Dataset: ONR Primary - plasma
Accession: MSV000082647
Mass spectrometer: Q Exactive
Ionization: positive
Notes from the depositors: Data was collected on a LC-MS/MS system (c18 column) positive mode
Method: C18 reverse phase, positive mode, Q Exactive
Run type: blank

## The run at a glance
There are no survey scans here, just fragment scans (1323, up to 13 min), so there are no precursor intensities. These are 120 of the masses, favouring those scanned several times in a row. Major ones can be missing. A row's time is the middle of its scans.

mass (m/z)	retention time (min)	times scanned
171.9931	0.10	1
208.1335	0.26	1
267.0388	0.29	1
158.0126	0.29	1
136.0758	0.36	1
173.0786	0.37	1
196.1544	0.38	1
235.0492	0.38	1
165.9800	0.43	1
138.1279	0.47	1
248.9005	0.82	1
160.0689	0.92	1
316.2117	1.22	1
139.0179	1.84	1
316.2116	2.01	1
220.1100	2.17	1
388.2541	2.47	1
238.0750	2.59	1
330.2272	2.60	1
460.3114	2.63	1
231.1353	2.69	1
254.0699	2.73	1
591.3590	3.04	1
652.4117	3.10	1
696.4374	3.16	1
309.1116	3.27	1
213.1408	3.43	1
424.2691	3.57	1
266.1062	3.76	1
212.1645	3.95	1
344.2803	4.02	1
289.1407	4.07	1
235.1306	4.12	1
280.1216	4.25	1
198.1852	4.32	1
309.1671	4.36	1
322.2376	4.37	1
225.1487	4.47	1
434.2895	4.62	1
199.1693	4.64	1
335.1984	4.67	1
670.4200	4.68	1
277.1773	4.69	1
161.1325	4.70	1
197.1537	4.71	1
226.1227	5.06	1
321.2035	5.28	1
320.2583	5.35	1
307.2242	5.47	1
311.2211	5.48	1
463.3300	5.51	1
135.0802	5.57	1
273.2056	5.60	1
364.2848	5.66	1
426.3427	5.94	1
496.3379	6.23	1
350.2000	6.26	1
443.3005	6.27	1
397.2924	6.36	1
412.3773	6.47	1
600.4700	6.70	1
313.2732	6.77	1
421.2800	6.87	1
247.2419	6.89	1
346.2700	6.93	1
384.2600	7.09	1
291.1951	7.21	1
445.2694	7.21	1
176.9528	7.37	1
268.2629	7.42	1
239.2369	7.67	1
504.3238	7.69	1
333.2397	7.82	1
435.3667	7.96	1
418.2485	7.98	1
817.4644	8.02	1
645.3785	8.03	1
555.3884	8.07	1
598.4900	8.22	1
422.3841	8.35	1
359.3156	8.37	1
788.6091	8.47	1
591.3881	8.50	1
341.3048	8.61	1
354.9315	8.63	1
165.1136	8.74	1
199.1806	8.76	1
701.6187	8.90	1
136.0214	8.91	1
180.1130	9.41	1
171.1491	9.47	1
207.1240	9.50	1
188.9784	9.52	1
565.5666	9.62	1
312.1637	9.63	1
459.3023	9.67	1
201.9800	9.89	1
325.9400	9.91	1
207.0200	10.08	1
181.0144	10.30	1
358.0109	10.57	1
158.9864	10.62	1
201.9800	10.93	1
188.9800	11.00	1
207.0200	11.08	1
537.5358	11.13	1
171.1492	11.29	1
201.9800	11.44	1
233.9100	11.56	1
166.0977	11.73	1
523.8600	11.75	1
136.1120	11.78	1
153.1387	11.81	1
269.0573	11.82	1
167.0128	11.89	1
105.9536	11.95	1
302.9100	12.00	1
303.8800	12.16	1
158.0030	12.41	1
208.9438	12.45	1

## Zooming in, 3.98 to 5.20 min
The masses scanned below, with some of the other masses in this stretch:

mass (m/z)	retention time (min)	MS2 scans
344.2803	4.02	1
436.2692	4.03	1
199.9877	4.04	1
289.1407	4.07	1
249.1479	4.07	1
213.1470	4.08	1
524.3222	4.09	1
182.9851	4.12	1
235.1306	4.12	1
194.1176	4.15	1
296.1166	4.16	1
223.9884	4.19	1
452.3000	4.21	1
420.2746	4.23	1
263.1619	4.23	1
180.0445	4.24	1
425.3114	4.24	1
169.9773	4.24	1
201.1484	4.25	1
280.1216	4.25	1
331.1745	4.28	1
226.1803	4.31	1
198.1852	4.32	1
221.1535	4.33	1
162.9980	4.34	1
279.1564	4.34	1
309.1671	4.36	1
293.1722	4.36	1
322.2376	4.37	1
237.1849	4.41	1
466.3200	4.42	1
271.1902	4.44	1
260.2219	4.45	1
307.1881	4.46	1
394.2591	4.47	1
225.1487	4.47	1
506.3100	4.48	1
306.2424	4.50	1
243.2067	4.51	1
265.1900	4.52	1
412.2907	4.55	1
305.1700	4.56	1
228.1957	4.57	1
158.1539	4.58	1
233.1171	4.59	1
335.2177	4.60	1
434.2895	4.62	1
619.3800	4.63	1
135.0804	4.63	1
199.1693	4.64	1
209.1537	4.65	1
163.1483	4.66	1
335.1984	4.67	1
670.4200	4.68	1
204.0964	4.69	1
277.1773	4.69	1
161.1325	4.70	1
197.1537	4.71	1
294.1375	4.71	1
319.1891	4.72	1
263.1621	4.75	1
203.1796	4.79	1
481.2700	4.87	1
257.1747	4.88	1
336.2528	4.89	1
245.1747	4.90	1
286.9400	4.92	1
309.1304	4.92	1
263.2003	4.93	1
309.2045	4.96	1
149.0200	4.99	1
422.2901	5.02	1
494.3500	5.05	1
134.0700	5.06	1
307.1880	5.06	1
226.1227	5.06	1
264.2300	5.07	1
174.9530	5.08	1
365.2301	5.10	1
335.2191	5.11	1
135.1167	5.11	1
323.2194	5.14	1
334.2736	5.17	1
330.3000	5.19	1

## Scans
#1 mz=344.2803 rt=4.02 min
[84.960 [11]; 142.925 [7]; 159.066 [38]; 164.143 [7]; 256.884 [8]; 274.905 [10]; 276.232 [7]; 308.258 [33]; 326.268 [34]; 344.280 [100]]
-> Composition C19H38NO4+; not identified further. (p = 1.00).
Annotated peaks: m/z 344.280 precursor; m/z 326.268 C19H36NO3+ (loss of H2O); m/z 308.258 C19H34NO2+ (loss of 2 H2O); m/z 276.232 C18H30NO+; m/z 164.143 C11H18N+; m/z 159.066 C7H11O4+

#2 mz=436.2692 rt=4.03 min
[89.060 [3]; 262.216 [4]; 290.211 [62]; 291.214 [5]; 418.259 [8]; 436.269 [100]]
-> C24H38NO6+; most likely C24H37NO6 as [M+H]+. No structure assigned. (p = 0.75).
Annotated peaks: m/z 436.269 precursor; m/z 418.259 C24H36NO5+ (loss of H2O); m/z 290.211 C18H28NO2+; m/z 262.216 C17H28NO+

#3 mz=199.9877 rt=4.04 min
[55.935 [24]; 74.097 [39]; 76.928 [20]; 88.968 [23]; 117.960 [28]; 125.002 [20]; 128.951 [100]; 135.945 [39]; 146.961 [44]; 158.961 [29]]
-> Likely inorganic or metal-containing ion. (p = 0.80)

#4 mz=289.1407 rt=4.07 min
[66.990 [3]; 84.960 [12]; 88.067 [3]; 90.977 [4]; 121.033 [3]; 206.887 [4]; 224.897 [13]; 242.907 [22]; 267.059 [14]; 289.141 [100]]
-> Tentative composition C15H22NaO4+. This ion alone may not settle the call.

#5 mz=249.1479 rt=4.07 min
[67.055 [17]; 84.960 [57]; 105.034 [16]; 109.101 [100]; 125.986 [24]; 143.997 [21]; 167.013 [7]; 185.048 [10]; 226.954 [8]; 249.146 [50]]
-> Composition C15H21O3+; not identified further. A better scan would help confirm this. (p = 0.98).
Possible structures for C15H20O3 [M+H]+ (probability): Atractylenolide III, C=C1CCCC2(C)CC3(O)OC(=O)C(C)=C3CC12: 0.14; other: 0.86
Annotated peaks: m/z 249.146 precursor; m/z 109.101 C8H13+; m/z 105.034 C7H5O+; m/z 67.055 C5H7+

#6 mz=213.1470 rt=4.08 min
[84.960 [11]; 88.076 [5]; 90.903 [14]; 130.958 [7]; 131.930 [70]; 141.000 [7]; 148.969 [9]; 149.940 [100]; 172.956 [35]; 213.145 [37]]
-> Likely inorganic or metal-containing ion. A better scan would help confirm this. (p = 0.77)

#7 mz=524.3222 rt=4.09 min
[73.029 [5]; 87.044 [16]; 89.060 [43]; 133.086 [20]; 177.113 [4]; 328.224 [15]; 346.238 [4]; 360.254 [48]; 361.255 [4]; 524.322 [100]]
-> Tentative composition C28H46NO8+. (p = 0.64).
Annotated peaks: m/z 524.322 precursor; m/z 360.254 C22H34NO3+; m/z 346.238 C21H32NO3+; m/z 87.044 C4H7O2+; m/z 73.029 C3H5O2+

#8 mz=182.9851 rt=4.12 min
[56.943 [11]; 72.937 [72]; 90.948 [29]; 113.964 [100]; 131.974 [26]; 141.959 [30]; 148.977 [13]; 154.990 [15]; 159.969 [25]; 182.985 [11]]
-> Likely inorganic or metal-containing ion. (p = 0.80)

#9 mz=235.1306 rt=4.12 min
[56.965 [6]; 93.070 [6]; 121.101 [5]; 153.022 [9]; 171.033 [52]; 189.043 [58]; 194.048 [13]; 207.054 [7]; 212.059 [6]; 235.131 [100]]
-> Tentative composition C12H20NaO3+. This spectrum alone may not be enough to confirm it. Much of the strong signal is not assigned to this ion.

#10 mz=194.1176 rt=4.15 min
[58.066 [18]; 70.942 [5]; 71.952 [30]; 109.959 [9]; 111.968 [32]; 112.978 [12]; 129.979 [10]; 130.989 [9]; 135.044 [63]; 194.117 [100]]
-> C11H16NO2+; most likely C11H16NO2 as [M]+. No structure assigned.

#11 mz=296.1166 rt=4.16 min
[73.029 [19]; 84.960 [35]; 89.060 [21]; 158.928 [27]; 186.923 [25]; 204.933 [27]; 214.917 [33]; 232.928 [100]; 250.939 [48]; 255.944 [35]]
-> By mass alone: 89.060 C4H9O2+, 73.029 C3H5O2+. Possible markers: 89.060 (polyethylene glycol unit).

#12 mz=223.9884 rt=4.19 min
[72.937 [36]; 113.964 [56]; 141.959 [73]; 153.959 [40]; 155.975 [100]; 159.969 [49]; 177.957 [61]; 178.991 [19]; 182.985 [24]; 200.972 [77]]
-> Likely inorganic or metal-containing ion. (p = 0.80)

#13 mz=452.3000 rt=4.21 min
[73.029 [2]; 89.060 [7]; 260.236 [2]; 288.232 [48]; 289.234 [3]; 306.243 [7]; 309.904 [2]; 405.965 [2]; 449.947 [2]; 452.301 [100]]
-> Tentative composition C25H42NO6+. A better scan would help confirm this. (p = 0.86).
Annotated peaks: m/z 452.301 precursor; m/z 306.243 C19H32NO2+; m/z 288.232 C19H30NO+; m/z 73.029 C3H5O2+

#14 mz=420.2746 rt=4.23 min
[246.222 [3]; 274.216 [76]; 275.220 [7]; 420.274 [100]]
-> Tentative composition C24H38NO5+. A better scan would help confirm this. (p = 0.80).
Annotated peaks: m/z 420.274 precursor; m/z 274.216 C18H28NO+; m/z 246.222 C17H28N+

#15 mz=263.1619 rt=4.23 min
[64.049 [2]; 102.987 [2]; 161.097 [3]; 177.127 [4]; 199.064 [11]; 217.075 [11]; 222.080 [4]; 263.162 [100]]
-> Composition C14H24NaO3+; not identified further. This ion alone may not settle the call.

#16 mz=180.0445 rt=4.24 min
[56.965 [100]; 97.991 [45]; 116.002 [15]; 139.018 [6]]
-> Probably not a sample metabolite as such: calcium adduct ion, CaC6H10N3O+. (p = 0.94)

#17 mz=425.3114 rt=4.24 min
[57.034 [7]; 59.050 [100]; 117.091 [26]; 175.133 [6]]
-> [M+H]+ of C21H44O8: PPG (7), CC(O)COC(C)COC(C)COC(C)COC(C)COC(C)COC(C)CO. (p = 0.97).
Possible structures for C21H44O8 [M+H]+ (probability): PPG (7), CC(O)COC(C)COC(C)COC(C)COC(C)COC(C)COC(C)CO: 0.97; other: 0.03
Annotated peaks: m/z 175.133 C9H19O3+; m/z 117.091 C6H13O2+; m/z 59.050 C3H7O+; m/z 57.034 C3H5O+

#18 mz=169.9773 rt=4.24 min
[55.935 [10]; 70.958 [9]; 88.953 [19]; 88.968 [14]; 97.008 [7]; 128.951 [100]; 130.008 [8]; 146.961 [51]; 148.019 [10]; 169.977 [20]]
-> Likely inorganic or metal-containing ion. (p = 0.80)

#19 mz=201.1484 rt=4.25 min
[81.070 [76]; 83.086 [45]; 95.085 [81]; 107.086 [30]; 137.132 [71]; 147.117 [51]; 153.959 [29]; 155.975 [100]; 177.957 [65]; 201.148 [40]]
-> C11H21O3+; most likely C11H20O3 as [M+H]+. No structure assigned. (p = 0.90).
Annotated peaks: m/z 201.148 precursor; m/z 147.117 C11H15+ (loss of 3 H2O); m/z 137.132 C10H17+ (loss of CH2O2 + H2O); m/z 107.086 C8H11+; m/z 95.085 C7H11+; m/z 83.086 C6H11+; m/z 81.070 C6H9+

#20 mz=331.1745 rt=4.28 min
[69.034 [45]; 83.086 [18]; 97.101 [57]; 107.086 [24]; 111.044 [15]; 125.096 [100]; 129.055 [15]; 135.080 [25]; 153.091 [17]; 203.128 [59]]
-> C16H27O7+; most likely C16H26O7 as [M+H]+. No structure assigned. (p = 0.88).
Possible structures for C16H26O7 [M+H]+ (probability): COC(=O)CCCCCCCC(=O)OC1COC2C(O)COC12 (in silico): 0.19; other: 0.81
Annotated peaks: m/z 203.128 C10H19O4+; m/z 153.091 C9H13O2+; m/z 135.080 C9H11O+; m/z 129.055 C6H9O3+; m/z 125.096 C8H13O+; m/z 111.044 C6H7O2+; m/z 107.086 C8H11+; m/z 97.101 C7H13+; m/z 83.086 C6H11+; m/z 69.034 C4H5O+

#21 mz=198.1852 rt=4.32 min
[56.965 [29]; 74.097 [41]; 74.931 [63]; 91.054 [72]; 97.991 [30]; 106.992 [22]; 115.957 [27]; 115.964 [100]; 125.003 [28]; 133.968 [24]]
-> Tentative composition C12H24NO+. Much of the strong signal is not assigned to this ion.

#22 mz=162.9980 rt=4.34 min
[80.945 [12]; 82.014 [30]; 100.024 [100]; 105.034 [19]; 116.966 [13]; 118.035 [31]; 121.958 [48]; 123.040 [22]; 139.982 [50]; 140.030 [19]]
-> Likely inorganic or metal-containing ion. A better scan would help confirm this. (p = 0.78)

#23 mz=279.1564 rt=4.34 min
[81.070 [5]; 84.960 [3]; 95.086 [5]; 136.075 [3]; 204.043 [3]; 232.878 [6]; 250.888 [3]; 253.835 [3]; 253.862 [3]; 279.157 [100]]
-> Tentative composition C14H24NaO4+. A better scan would help confirm this.

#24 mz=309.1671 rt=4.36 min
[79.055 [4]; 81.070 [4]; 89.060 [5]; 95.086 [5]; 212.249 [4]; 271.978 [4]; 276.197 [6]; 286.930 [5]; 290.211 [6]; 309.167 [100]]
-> Tentative composition C12H25N2O7+. Possibly formed in the source.

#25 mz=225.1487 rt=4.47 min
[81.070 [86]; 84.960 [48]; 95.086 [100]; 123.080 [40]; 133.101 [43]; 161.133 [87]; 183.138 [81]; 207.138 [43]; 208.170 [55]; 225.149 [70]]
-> Composition C13H21O3+; not identified further. (p = 1.00).
Annotated peaks: m/z 225.149 precursor; m/z 207.138 C13H19O2+ (loss of H2O); m/z 183.138 C11H19O2+ (loss of C2H2O); m/z 161.133 C12H17+ (loss of CH2O2 + H2O); m/z 133.101 C10H13+ (loss of C3H8O3); m/z 123.080 C8H11O+; m/z 95.086 C7H11+; m/z 81.070 C6H9+

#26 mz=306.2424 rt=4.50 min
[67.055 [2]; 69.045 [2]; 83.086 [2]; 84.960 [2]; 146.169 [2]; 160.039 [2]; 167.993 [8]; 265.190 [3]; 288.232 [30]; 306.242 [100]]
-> Composition C19H32NO2+; not identified further. (p = 0.99).
Annotated peaks: m/z 306.242 precursor; m/z 288.232 C19H30NO+ (loss of H2O); m/z 83.086 C6H11+; m/z 67.055 C5H7+

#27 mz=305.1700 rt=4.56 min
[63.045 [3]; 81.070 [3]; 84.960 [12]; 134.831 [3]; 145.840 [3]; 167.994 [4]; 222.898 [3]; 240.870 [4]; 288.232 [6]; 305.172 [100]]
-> By mass alone: 81.070 C6H9+.

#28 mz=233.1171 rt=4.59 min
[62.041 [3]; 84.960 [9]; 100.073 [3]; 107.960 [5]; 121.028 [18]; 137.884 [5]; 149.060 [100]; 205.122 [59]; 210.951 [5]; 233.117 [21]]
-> Composition C14H17O3+; not identified further. (p = 1.00).
Annotated peaks: m/z 233.117 precursor; m/z 205.122 C13H17O2+ (loss of CO); m/z 149.060 C9H9O2+ (loss of C5H8O); m/z 121.028 C7H5O2+

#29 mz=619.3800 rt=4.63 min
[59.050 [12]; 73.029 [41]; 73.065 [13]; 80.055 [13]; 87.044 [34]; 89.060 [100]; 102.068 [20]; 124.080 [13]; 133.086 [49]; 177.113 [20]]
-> By mass alone: 133.086 C6H13O3+, 89.060 C4H9O2+, 87.044 C4H7O2+, 73.065 C4H9O+, 73.029 C3H5O2+, 59.050 C3H7O+. Possible markers: 133.086 (polyethylene glycol unit), 89.060 (polyethylene glycol unit).

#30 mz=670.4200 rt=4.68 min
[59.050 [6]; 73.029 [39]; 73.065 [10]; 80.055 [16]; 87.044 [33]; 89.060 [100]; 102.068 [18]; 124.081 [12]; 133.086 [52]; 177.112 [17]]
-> By mass alone: 133.086 C6H13O3+, 89.060 C4H9O2+, 87.044 C4H7O2+, 73.065 C4H9O+, 73.029 C3H5O2+, 59.050 C3H7O+. Possible markers: 133.086 (polyethylene glycol unit), 89.060 (polyethylene glycol unit).

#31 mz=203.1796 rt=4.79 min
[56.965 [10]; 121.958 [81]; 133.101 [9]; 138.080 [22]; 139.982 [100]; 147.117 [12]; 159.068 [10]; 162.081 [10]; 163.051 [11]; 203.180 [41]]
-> Tentative composition C15H23+. Possibly formed in the source. Much of the strong signal is not assigned to this ion.

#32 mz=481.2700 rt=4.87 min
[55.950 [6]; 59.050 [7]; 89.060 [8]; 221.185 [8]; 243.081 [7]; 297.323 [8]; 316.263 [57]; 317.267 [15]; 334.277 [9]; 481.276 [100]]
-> By mass alone: 89.060 C4H9O2+, 59.050 C3H7O+.

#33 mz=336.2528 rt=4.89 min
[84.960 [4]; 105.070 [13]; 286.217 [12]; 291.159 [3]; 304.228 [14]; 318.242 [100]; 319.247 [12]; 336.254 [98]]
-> C20H34NO3+; most likely C20H33NO3 as [M+H]+. No structure assigned. (p = 0.91).
Annotated peaks: m/z 336.254 precursor; m/z 318.242 C20H32NO2+ (loss of H2O); m/z 304.228 C19H30NO2+ (loss of CH4O); m/z 286.217 C19H28NO+; m/z 105.070 C8H9+

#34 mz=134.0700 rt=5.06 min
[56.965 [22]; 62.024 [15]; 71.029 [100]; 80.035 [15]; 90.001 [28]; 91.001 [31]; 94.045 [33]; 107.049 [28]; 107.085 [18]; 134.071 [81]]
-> Not annotated.

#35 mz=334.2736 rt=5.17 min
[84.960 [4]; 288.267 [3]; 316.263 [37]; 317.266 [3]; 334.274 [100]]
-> Composition C21H36NO2+; not identified further. (p = 1.00).
Annotated peaks: m/z 334.274 precursor; m/z 316.263 C21H34NO+ (loss of H2O); m/z 288.267 C20H34N+ (loss of CH2O2)

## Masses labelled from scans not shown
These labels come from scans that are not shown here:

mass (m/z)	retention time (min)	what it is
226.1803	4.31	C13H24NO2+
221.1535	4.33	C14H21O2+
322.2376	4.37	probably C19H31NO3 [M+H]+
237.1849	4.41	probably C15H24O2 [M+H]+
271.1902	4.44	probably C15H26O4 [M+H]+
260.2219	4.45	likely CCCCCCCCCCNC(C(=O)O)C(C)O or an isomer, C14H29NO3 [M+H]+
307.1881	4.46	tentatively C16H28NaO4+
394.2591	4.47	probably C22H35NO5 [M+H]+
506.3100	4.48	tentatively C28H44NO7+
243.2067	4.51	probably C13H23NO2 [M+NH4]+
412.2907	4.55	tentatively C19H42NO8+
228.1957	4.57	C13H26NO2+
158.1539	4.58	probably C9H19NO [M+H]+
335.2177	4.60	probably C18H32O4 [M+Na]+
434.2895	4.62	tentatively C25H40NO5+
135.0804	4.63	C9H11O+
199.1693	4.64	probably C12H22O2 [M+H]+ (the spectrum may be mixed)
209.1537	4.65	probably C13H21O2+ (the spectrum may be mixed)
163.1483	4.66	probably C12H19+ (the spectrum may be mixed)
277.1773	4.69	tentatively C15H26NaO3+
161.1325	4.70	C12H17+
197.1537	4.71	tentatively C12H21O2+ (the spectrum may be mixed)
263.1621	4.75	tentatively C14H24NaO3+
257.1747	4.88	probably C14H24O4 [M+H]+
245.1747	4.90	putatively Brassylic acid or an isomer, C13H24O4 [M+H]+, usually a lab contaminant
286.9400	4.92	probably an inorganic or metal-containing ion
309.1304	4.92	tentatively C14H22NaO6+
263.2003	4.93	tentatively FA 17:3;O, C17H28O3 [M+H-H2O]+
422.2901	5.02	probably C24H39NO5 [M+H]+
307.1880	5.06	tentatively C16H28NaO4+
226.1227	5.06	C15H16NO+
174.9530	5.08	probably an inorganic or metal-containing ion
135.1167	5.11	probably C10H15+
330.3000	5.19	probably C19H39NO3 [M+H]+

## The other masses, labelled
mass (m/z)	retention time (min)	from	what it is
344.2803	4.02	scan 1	C19H38NO4+
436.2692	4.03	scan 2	probably C24H37NO6 [M+H]+
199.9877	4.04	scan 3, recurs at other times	probably an inorganic or metal-containing ion (perhaps background, or a peak's tail)
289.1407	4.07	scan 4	tentatively C15H22NaO4+
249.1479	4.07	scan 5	probably C15H21O3+
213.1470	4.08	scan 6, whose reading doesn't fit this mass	unknown
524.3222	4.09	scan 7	tentatively C28H46NO8+
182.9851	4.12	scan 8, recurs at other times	probably an inorganic or metal-containing ion (perhaps background, or a peak's tail)
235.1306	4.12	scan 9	tentatively C12H20NaO3+ (the spectrum may be mixed)
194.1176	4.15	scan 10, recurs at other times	probably C11H16NO2 [M]+ (perhaps background, or a peak's tail)
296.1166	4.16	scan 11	unknown
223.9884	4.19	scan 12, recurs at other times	probably an inorganic or metal-containing ion (perhaps background, or a peak's tail)
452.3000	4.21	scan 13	tentatively C25H42NO6+
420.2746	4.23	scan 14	tentatively C24H38NO5+
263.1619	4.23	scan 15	probably C14H24NaO3+
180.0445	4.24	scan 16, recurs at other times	probably a calcium adduct ion (perhaps background, or a peak's tail)
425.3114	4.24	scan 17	PPG (7), C21H44O8 [M+H]+, usually a lab contaminant
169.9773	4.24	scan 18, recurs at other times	probably an inorganic or metal-containing ion (perhaps background, or a peak's tail)
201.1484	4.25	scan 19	probably C11H20O3 [M+H]+
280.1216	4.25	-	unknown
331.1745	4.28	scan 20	probably C16H26O7 [M+H]+
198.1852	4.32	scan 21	tentatively C12H24NO+ (the spectrum may be mixed)
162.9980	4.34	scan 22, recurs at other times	probably an inorganic or metal-containing ion (perhaps background, or a peak's tail)
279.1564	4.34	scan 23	tentatively C14H24NaO4+
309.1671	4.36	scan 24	tentatively C12H25N2O7+
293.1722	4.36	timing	probably [M+Na]+ of the molecule that gives 271.1902 (C15H26O4)
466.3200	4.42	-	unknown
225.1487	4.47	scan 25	C13H21O3+
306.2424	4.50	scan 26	C19H32NO2+
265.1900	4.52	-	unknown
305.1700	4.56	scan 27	unknown
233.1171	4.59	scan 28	C14H17O3+
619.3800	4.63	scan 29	unknown
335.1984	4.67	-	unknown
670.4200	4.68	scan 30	unknown
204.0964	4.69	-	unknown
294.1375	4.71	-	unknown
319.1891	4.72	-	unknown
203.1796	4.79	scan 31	tentatively C15H23+ (the spectrum may be mixed)
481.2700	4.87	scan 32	unknown
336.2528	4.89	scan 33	probably C20H33NO3 [M+H]+
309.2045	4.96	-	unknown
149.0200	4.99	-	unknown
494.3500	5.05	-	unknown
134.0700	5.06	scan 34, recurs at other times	unknown (perhaps background, or a peak's tail)
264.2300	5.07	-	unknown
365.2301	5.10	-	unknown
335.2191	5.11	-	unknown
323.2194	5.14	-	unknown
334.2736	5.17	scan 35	C21H36NO2+

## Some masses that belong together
- At 4.44 min, 2 masses probably come from one molecule, C15H26O4: 271.1902 [M+H]+ and 293.1722 [M+Na]+.